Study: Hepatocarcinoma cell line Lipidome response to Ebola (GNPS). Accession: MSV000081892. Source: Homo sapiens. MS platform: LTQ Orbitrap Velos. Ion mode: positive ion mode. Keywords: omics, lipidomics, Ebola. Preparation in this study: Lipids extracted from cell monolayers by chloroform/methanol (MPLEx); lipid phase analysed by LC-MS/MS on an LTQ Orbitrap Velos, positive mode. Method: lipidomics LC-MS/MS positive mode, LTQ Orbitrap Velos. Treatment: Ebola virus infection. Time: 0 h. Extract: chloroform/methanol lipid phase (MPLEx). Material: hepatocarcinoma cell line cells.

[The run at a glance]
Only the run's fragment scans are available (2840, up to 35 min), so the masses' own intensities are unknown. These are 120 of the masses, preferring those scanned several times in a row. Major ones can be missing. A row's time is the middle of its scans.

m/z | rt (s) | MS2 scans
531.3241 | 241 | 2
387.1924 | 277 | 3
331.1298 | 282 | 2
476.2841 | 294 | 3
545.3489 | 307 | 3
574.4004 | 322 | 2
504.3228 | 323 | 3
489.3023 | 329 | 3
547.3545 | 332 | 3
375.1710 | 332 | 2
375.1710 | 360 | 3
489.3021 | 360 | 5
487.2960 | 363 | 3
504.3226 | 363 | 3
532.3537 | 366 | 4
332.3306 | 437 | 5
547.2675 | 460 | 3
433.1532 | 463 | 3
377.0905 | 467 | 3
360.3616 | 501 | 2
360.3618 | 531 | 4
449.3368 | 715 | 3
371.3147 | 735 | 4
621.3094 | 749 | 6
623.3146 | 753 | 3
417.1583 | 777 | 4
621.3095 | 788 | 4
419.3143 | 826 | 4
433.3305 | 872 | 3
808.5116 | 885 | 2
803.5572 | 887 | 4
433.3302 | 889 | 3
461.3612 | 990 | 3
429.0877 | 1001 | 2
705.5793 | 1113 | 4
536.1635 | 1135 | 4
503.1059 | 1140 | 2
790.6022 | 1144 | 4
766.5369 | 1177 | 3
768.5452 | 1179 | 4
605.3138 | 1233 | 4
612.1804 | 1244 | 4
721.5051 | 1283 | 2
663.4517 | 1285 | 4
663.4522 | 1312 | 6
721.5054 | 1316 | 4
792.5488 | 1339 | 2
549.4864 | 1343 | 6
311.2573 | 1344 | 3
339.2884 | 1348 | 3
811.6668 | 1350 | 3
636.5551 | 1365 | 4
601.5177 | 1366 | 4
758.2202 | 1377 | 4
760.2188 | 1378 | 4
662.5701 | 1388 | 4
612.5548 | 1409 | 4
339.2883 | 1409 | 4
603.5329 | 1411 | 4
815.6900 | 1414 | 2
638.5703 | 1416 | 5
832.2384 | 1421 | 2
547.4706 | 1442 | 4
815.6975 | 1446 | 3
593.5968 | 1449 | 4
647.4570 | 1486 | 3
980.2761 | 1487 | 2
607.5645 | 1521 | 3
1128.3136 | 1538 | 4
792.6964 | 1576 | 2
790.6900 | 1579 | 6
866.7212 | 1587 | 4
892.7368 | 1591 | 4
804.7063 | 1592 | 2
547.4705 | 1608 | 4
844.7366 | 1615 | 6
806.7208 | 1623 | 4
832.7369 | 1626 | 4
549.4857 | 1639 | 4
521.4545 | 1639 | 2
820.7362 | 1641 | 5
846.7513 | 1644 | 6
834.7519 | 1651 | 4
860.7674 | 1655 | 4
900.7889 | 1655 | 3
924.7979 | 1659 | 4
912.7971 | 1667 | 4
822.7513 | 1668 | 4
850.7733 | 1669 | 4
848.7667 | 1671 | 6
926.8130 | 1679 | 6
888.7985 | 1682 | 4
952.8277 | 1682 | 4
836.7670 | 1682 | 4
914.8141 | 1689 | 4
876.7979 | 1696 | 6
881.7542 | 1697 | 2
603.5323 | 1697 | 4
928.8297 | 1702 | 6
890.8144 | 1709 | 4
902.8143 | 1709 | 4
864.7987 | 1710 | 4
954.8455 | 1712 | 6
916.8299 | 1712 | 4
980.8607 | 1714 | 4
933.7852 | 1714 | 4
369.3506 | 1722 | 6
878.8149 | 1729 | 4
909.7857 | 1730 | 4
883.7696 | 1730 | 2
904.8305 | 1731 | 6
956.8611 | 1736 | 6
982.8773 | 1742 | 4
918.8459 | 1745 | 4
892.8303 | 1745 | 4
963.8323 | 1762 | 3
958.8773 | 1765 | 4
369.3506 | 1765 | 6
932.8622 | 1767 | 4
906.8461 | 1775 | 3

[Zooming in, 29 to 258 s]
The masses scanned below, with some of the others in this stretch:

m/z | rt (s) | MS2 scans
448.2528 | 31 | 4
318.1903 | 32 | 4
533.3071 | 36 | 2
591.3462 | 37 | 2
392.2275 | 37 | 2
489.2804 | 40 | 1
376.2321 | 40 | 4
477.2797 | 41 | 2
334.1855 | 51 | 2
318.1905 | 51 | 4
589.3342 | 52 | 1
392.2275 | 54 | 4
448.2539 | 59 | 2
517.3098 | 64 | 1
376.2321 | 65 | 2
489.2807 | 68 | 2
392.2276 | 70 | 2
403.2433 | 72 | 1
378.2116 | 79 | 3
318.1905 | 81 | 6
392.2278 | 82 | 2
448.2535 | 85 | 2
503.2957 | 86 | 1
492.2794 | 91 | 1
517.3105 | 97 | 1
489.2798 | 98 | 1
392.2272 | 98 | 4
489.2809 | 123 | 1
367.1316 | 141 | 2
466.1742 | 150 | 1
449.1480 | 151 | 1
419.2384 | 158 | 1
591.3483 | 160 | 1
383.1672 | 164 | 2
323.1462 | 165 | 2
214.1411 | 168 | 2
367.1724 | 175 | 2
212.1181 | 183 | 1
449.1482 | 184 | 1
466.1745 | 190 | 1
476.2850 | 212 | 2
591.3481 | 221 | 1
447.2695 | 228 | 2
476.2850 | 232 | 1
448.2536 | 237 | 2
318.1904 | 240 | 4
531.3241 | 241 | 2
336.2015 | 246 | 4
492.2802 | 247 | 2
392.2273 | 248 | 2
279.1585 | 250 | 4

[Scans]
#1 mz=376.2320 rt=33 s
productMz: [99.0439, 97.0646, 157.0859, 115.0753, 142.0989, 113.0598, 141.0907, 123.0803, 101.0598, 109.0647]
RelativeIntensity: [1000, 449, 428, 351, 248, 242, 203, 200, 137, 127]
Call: Ranked ion formulas (unconfirmed): C18H34NO7+ 0.82. Assuming C18H34NO7+: fragments: 157.0859 C8H13O3+, 141.0907 C8H13O2+, 123.0803 C8H11O+, 115.0753 C6H11O2+, 113.0598 C6H9O2+, 109.0647 C7H9O+, 101.0598 C5H9O2+, 99.0439 C5H7O2+, 97.0646 C6H9O+.

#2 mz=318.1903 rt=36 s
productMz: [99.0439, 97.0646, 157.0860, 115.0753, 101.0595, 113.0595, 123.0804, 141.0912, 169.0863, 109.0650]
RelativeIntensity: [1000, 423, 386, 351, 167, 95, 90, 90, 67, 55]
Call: Likely formula C15H24O6 ([M+NH4]+, ion C15H28NO6+).
Chance of each structure for C15H24O6 [M+NH4]+:
- CC=COC1C(C2COC(C)(C)O2)OC2OC(C)(C)OC21: 0.11
- none of these: 0.89
Annotated peaks:
- 97.0646 C6H9O+
- 99.0439 C5H7O2+
- 101.0595 C5H9O2+
- 109.0650 C7H9O+
- 113.0595 C6H9O2+
- 115.0753 C6H11O2+
- 123.0804 C8H11O+
- 141.0912 C8H13O2+
- 157.0860 C8H13O3+
- 169.0863 C9H13O3+

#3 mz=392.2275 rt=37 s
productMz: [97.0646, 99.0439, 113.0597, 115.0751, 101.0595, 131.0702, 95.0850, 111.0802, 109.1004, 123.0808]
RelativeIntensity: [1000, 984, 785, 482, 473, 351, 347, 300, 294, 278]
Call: Ion formula probably C18H34NO8+.
Annotated peaks:
- 95.0850 C7H11+
- 97.0646 C6H9O+
- 99.0439 C5H7O2+
- 101.0595 C5H9O2+
- 109.1004 C8H13+
- 111.0802 C7H11O+
- 113.0597 C6H9O2+
- 115.0751 C6H11O2+
- 123.0808 C8H11O+
- 131.0702 C6H11O3+

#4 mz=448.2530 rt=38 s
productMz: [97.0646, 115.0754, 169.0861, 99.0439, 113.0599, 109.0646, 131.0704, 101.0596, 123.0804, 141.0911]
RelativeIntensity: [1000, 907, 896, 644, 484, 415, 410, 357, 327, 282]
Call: Ion formula probably C21H38NO9+.
Annotated peaks:
- 97.0646 C6H9O+
- 99.0439 C5H7O2+
- 101.0596 C5H9O2+
- 109.0646 C7H9O+
- 113.0599 C6H9O2+
- 115.0754 C6H11O2+
- 123.0804 C8H11O+
- 131.0704 C6H11O3+
- 141.0911 C8H13O2+
- 169.0861 C9H13O3+

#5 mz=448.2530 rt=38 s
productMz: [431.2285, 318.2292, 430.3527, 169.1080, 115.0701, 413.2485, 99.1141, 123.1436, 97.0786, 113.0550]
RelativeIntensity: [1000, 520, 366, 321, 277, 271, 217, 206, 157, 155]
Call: Mass differences fit NH3 to 431.2285. Fragments with one fitting formula: 169.1080 C7H13N4O+.

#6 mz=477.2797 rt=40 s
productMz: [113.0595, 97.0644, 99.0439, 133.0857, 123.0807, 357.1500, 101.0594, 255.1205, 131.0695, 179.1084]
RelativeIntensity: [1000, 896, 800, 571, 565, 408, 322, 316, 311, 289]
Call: Fragments with one fitting formula: 133.0857 C6H13O3+, 123.0807 C8H11O+, 113.0595 C6H9O2+, 101.0594 C5H9O2+, 99.0439 C5H7O2+, 97.0644 C6H9O+.

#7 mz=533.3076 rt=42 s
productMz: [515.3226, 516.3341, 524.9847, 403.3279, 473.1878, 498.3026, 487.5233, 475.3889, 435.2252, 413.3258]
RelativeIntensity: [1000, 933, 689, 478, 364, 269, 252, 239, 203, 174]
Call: Ion formula probably C30H45O8+. A better scan would help confirm this. Much of the strong signal is not assigned to this ion.

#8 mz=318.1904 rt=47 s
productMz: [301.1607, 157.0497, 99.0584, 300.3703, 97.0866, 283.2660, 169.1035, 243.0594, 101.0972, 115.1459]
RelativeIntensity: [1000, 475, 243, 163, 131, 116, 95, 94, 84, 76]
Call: Ion formula probably C15H28NO6+. A better scan would help confirm this.

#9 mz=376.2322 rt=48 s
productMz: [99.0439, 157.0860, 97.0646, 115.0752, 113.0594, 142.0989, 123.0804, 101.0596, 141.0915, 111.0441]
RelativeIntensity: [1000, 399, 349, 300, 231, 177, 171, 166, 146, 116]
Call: Ranked ion formulas (unconfirmed): C18H34NO7+ 0.81. Assuming C18H34NO7+: assigned product ions: 157.0860 C8H13O3+, 141.0915 C8H13O2+, 123.0804 C8H11O+, 115.0752 C6H11O2+, 113.0594 C6H9O2+, 111.0441 C6H7O2+, 101.0596 C5H9O2+, 99.0439 C5H7O2+, 97.0646 C6H9O+.

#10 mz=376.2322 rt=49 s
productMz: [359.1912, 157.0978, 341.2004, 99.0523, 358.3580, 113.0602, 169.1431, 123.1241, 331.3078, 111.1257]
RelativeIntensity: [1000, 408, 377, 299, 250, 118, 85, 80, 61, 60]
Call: Fragments with one fitting formula: 113.0602 C6H9O2+.

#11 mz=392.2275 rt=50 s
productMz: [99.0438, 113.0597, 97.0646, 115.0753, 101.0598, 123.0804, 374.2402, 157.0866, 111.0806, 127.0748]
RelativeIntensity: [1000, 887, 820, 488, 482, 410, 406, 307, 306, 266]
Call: Ion formula probably C18H34NO8+.
Annotated peaks:
- 97.0646 C6H9O+
- 99.0438 C5H7O2+
- 101.0598 C5H9O2+
- 111.0806 C7H11O+
- 113.0597 C6H9O2+
- 115.0753 C6H11O2+
- 123.0804 C8H11O+
- 127.0748 C7H11O2+
- 157.0866 C8H13O3+

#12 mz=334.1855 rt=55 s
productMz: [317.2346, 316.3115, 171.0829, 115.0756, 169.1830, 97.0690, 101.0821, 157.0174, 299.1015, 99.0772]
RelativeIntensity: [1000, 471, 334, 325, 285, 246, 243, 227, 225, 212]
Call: Fragments with one fitting formula: 115.0756 C6H11O2+, 101.0821 C3H9N4+.

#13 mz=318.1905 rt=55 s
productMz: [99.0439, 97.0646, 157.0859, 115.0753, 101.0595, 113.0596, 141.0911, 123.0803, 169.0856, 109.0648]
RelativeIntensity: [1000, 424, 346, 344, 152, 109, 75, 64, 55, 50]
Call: Likely formula C15H24O6 ([M+NH4]+, ion C15H28NO6+).
Chance of each structure for C15H24O6 [M+NH4]+:
- CC=COC1C(C2COC(C)(C)O2)OC2OC(C)(C)OC21: 0.11
- none of these: 0.89
Annotated peaks:
- 97.0646 C6H9O+
- 99.0439 C5H7O2+
- 101.0595 C5H9O2+
- 109.0648 C7H9O+
- 113.0596 C6H9O2+
- 115.0753 C6H11O2+
- 123.0803 C8H11O+
- 141.0911 C8H13O2+
- 157.0859 C8H13O3+
- 169.0856 C9H13O3+

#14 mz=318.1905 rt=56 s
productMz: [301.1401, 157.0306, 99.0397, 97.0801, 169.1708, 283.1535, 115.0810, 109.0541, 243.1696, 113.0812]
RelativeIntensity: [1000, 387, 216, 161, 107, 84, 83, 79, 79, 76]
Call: Composition C15H28NO6+; not identified further. A better scan would help confirm this. Much of the strong signal is not assigned to this ion.

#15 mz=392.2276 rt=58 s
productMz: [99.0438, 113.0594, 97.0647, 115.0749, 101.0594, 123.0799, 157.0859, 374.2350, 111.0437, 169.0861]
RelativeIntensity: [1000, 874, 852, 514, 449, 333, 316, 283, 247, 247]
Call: Ion formula probably C18H34NO8+.
Annotated peaks:
- 97.0647 C6H9O+
- 99.0438 C5H7O2+
- 101.0594 C5H9O2+
- 111.0437 C6H7O2+
- 113.0594 C6H9O2+
- 115.0749 C6H11O2+
- 123.0799 C8H11O+
- 157.0859 C8H13O3+
- 169.0861 C9H13O3+

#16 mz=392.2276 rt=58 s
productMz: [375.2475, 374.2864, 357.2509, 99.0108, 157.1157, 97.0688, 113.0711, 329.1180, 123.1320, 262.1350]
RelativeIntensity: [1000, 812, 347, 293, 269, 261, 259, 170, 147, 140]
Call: Fragments with one fitting formula: 113.0711 C5H9N2O+.

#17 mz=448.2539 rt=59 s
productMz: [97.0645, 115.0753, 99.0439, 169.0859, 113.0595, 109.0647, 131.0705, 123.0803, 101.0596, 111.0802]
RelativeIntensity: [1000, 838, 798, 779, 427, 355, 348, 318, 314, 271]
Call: Ion formula probably C21H38NO9+.
Annotated peaks:
- 97.0645 C6H9O+
- 99.0439 C5H7O2+
- 101.0596 C5H9O2+
- 109.0647 C7H9O+
- 111.0802 C7H11O+
- 113.0595 C6H9O2+
- 115.0753 C6H11O2+
- 123.0803 C8H11O+
- 131.0705 C6H11O3+
- 169.0859 C9H13O3+

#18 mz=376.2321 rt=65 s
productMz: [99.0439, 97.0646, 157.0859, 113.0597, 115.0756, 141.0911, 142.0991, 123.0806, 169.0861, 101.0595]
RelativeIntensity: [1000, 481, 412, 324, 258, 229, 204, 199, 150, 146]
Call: Ranked ion formulas (unconfirmed): C18H34NO7+ 0.85. Assuming C18H34NO7+: fragments: 169.0861 C9H13O3+, 157.0859 C8H13O3+, 141.0911 C8H13O2+, 123.0806 C8H11O+, 115.0756 C6H11O2+, 113.0597 C6H9O2+, 101.0595 C5H9O2+, 99.0439 C5H7O2+, 97.0646 C6H9O+.

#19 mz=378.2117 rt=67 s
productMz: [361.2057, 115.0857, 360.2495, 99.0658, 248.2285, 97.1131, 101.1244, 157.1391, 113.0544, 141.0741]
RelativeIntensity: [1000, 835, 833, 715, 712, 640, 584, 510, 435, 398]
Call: Fragments with one fitting formula: 99.0658 C3H7N4+.

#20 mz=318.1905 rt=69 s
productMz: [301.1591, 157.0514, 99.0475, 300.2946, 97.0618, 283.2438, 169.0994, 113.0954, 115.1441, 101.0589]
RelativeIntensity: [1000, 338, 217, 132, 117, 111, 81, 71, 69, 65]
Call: Composition C15H28NO6+; not identified further. A better scan would help confirm this. Much of the strong signal is not assigned to this ion.

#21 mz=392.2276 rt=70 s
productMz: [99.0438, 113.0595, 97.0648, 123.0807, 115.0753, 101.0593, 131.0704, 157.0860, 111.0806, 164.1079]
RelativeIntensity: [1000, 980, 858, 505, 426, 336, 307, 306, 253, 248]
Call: Ion formula probably C18H34NO8+.
Annotated peaks:
- 97.0648 C6H9O+
- 99.0438 C5H7O2+
- 101.0593 C5H9O2+
- 111.0806 C7H11O+
- 113.0595 C6H9O2+
- 115.0753 C6H11O2+
- 123.0807 C8H11O+
- 131.0704 C6H11O3+
- 157.0860 C8H13O3+

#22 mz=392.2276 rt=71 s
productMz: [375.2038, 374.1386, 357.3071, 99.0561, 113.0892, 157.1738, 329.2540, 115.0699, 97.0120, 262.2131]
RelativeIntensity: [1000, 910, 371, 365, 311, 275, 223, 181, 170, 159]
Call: Ion formula probably C19H30N5O4+.

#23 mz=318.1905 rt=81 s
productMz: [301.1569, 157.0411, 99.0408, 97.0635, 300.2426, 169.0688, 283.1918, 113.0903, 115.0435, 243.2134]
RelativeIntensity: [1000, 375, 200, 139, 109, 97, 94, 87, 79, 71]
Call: Composition C15H28NO6+; not identified further. A better scan would help confirm this. Much of the strong signal is not assigned to this ion.

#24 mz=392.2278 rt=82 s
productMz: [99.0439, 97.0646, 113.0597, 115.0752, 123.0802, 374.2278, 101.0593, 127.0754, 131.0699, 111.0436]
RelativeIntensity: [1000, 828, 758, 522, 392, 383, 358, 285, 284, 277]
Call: Ion formula probably C18H34NO8+.
Annotated peaks:
- 97.0646 C6H9O+
- 99.0439 C5H7O2+
- 101.0593 C5H9O2+
- 111.0436 C6H7O2+
- 113.0597 C6H9O2+
- 115.0752 C6H11O2+
- 123.0802 C8H11O+
- 127.0754 C7H11O2+
- 131.0699 C6H11O3+

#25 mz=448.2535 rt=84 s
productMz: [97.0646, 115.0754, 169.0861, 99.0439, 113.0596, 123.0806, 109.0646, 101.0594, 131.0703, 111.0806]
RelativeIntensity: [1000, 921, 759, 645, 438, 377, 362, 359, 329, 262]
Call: Ion formula probably C21H38NO9+.
Annotated peaks:
- 97.0646 C6H9O+
- 99.0439 C5H7O2+
- 101.0594 C5H9O2+
- 109.0646 C7H9O+
- 111.0806 C7H11O+
- 113.0596 C6H9O2+
- 115.0754 C6H11O2+
- 123.0806 C8H11O+
- 131.0703 C6H11O3+
- 169.0861 C9H13O3+

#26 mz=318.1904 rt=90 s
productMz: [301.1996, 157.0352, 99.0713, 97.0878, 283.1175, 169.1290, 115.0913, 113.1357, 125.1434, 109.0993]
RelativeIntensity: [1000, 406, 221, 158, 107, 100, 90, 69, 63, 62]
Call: Composition C15H28NO6+; not identified further. A better scan would help confirm this. Much of the strong signal is not assigned to this ion.

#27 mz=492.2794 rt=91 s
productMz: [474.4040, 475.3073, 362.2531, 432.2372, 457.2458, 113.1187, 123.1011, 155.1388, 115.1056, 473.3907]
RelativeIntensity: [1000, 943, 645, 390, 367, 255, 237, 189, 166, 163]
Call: Composition C23H42NO10+; not identified further. A better scan would help confirm this. Much of the strong signal is not assigned to this ion.

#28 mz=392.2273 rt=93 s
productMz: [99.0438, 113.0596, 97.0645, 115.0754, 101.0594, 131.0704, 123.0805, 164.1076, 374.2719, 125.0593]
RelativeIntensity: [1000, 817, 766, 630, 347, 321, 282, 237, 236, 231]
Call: Ion formula probably C18H34NO8+.
Annotated peaks:
- 97.0645 C6H9O+
- 99.0438 C5H7O2+
- 101.0594 C5H9O2+
- 113.0596 C6H9O2+
- 115.0754 C6H11O2+
- 123.0805 C8H11O+
- 125.0593 C7H9O2+
- 131.0704 C6H11O3+
- 164.1076 C10H14NO+

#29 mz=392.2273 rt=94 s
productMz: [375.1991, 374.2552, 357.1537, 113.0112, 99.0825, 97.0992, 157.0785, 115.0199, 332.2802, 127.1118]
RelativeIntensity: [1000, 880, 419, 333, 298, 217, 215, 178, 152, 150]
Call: Fragments with one fitting formula: 127.1118 C8H15O+.

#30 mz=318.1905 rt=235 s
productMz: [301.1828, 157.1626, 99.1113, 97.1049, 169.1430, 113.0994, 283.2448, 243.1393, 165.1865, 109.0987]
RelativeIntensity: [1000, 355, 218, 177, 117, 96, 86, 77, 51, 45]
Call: Composition C15H28NO6+; not identified further. A better scan would help confirm this. Much of the strong signal is not assigned to this ion.

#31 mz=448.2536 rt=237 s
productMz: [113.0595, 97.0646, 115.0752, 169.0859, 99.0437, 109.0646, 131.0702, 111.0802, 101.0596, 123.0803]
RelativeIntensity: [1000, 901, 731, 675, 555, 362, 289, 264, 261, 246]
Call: Ion formula probably C21H38NO9+.
Annotated peaks:
- 97.0646 C6H9O+
- 99.0437 C5H7O2+
- 101.0596 C5H9O2+
- 109.0646 C7H9O+
- 111.0802 C7H11O+
- 113.0595 C6H9O2+
- 115.0752 C6H11O2+
- 123.0803 C8H11O+
- 131.0702 C6H11O3+
- 169.0859 C9H13O3+

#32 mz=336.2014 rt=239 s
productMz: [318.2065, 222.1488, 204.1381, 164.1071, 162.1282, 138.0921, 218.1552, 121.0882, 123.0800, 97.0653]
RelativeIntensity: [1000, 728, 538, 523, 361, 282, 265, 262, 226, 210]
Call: Fragments with one fitting formula: 162.1282 C11H16N+, 97.0653 C6H9O+.

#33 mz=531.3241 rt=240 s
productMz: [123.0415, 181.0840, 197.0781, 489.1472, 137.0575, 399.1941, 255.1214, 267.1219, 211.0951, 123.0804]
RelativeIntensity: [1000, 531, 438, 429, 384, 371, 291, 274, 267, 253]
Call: Fragments with one fitting formula: 123.0804 C8H11O+.

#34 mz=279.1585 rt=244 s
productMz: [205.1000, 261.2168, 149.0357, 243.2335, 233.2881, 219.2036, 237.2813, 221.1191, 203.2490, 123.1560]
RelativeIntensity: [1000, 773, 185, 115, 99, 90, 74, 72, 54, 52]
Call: Composition C16H23O4+; not identified further. A better scan would help confirm this. Much of the strong signal is not assigned to this ion.

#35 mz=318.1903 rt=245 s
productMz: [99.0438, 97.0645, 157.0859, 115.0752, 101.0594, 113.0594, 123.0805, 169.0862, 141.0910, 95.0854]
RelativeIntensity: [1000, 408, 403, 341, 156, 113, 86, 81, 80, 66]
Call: Likely formula C15H24O6 ([M+NH4]+, ion C15H28NO6+).
Chance of each structure for C15H24O6 [M+NH4]+:
- CC=COC1C(C2COC(C)(C)O2)OC2OC(C)(C)OC21: 0.11
- none of these: 0.89
Annotated peaks:
- 95.0854 C7H11+
- 97.0645 C6H9O+
- 99.0438 C5H7O2+
- 101.0594 C5H9O2+
- 113.0594 C6H9O2+
- 115.0752 C6H11O2+
- 123.0805 C8H11O+
- 141.0910 C8H13O2+
- 157.0859 C8H13O3+
- 169.0862 C9H13O3+

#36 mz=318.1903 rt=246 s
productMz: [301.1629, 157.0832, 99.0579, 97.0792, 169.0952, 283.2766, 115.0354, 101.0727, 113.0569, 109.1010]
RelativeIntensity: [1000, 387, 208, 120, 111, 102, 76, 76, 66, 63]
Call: Composition C15H28NO6+; not identified further. A better scan would help confirm this.

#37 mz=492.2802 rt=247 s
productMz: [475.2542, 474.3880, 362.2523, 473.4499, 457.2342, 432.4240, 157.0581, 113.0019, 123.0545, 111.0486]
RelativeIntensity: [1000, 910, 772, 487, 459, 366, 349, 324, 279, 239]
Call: Composition C23H42NO10+; not identified further. A better scan would help confirm this. Much of the strong signal is not assigned to this ion.

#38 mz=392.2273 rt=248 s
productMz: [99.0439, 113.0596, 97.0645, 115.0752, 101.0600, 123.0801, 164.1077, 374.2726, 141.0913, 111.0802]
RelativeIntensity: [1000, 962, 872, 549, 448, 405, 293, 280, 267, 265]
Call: Ion formula probably C18H34NO8+.
Annotated peaks:
- 97.0645 C6H9O+
- 99.0439 C5H7O2+
- 101.0600 C5H9O2+
- 111.0802 C7H11O+
- 113.0596 C6H9O2+
- 115.0752 C6H11O2+
- 123.0801 C8H11O+
- 141.0913 C8H13O2+
- 164.1077 C10H14NO+

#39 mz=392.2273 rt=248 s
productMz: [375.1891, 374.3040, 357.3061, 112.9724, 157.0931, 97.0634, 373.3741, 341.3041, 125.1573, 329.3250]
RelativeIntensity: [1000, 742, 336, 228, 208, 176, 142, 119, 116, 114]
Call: Ion formula probably C18H34NO8+. A better scan would help confirm this. Much of the strong signal is not assigned to this ion.

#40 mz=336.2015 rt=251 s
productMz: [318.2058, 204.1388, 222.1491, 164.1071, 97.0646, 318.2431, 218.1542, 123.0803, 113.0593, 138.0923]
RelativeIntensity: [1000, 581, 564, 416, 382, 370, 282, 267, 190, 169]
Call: Ion formula probably C15H30NO7+. This ion alone may not settle the call.
Annotated peaks:
- 97.0646 C6H9O+
- 113.0593 C6H9O2+
- 123.0803 C8H11O+
- 164.1071 C10H14NO+
- 204.1388 C13H18NO+
- 218.1542 C14H20NO+
- 222.1491 C13H20NO2+

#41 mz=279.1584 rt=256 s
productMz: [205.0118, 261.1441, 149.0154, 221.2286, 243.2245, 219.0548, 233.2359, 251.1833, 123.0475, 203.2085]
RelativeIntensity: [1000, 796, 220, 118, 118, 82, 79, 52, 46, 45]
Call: Composition C16H23O4+; not identified further. A better scan would help confirm this. Much of the strong signal is not assigned to this ion.

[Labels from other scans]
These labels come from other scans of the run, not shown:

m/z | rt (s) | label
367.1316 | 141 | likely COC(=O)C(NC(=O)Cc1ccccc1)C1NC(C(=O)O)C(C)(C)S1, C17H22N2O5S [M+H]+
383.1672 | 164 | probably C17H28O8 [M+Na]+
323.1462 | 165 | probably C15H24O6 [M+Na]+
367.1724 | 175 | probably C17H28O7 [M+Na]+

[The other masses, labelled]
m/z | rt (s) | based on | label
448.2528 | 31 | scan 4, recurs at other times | tentatively C21H38NO9+ (perhaps background, or a peak's tail)
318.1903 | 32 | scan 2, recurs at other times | probably C15H24O6 [M+NH4]+ (perhaps background, or a peak's tail)
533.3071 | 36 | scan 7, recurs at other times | tentatively C30H45O8+ (the spectrum may be mixed) (perhaps background, or a peak's tail)
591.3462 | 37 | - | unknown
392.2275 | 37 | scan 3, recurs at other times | tentatively C18H34NO8+ (perhaps background, or a peak's tail)
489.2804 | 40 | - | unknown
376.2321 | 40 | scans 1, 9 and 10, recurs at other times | unknown (perhaps background, or a peak's tail)
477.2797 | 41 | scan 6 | unknown
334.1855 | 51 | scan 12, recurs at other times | unknown (perhaps background, or a peak's tail)
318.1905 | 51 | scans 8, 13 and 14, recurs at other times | probably C15H24O6 [M+NH4]+ (perhaps background, or a peak's tail)
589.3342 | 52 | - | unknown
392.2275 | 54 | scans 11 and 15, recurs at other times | tentatively C18H34NO8+ (perhaps background, or a peak's tail)
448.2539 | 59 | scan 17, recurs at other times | tentatively C21H38NO9+ (perhaps background, or a peak's tail)
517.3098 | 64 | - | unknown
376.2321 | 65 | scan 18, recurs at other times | unknown (perhaps background, or a peak's tail)
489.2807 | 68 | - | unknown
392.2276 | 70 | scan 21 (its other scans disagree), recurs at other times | tentatively C18H34NO8+ (perhaps background, or a peak's tail)
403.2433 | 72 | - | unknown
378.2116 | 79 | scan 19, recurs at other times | unknown (perhaps background, or a peak's tail)
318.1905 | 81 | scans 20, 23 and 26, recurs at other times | probably C15H28NO6+ (the spectrum may be mixed) (perhaps background, or a peak's tail)
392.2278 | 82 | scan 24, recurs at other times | tentatively C18H34NO8+ (perhaps background, or a peak's tail)
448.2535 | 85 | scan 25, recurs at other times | tentatively C21H38NO9+ (perhaps background, or a peak's tail)
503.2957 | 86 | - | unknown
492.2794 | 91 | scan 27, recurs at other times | probably C23H42NO10+ (the spectrum may be mixed) (perhaps background, or a peak's tail)
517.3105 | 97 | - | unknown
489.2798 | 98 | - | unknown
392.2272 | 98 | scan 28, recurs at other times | tentatively C18H34NO8+ (perhaps background, or a peak's tail)
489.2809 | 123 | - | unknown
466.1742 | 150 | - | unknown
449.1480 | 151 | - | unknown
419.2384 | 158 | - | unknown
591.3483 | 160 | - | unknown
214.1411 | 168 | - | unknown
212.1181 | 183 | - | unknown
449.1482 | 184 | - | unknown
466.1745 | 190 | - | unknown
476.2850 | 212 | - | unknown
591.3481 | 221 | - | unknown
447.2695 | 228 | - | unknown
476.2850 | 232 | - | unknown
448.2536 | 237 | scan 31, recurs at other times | tentatively C21H38NO9+ (perhaps background, or a peak's tail)
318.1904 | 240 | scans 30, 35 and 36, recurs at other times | probably C15H24O6 [M+NH4]+ (perhaps background, or a peak's tail)
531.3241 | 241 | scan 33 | unknown
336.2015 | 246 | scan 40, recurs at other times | tentatively C15H30NO7+ (perhaps background, or a peak's tail)
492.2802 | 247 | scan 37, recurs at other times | probably C23H42NO10+ (the spectrum may be mixed) (perhaps background, or a peak's tail)
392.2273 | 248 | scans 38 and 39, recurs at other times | tentatively C18H34NO8+ (perhaps background, or a peak's tail)
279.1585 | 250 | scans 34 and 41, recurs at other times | probably C16H23O4+ (the spectrum may be mixed) (perhaps background, or a peak's tail)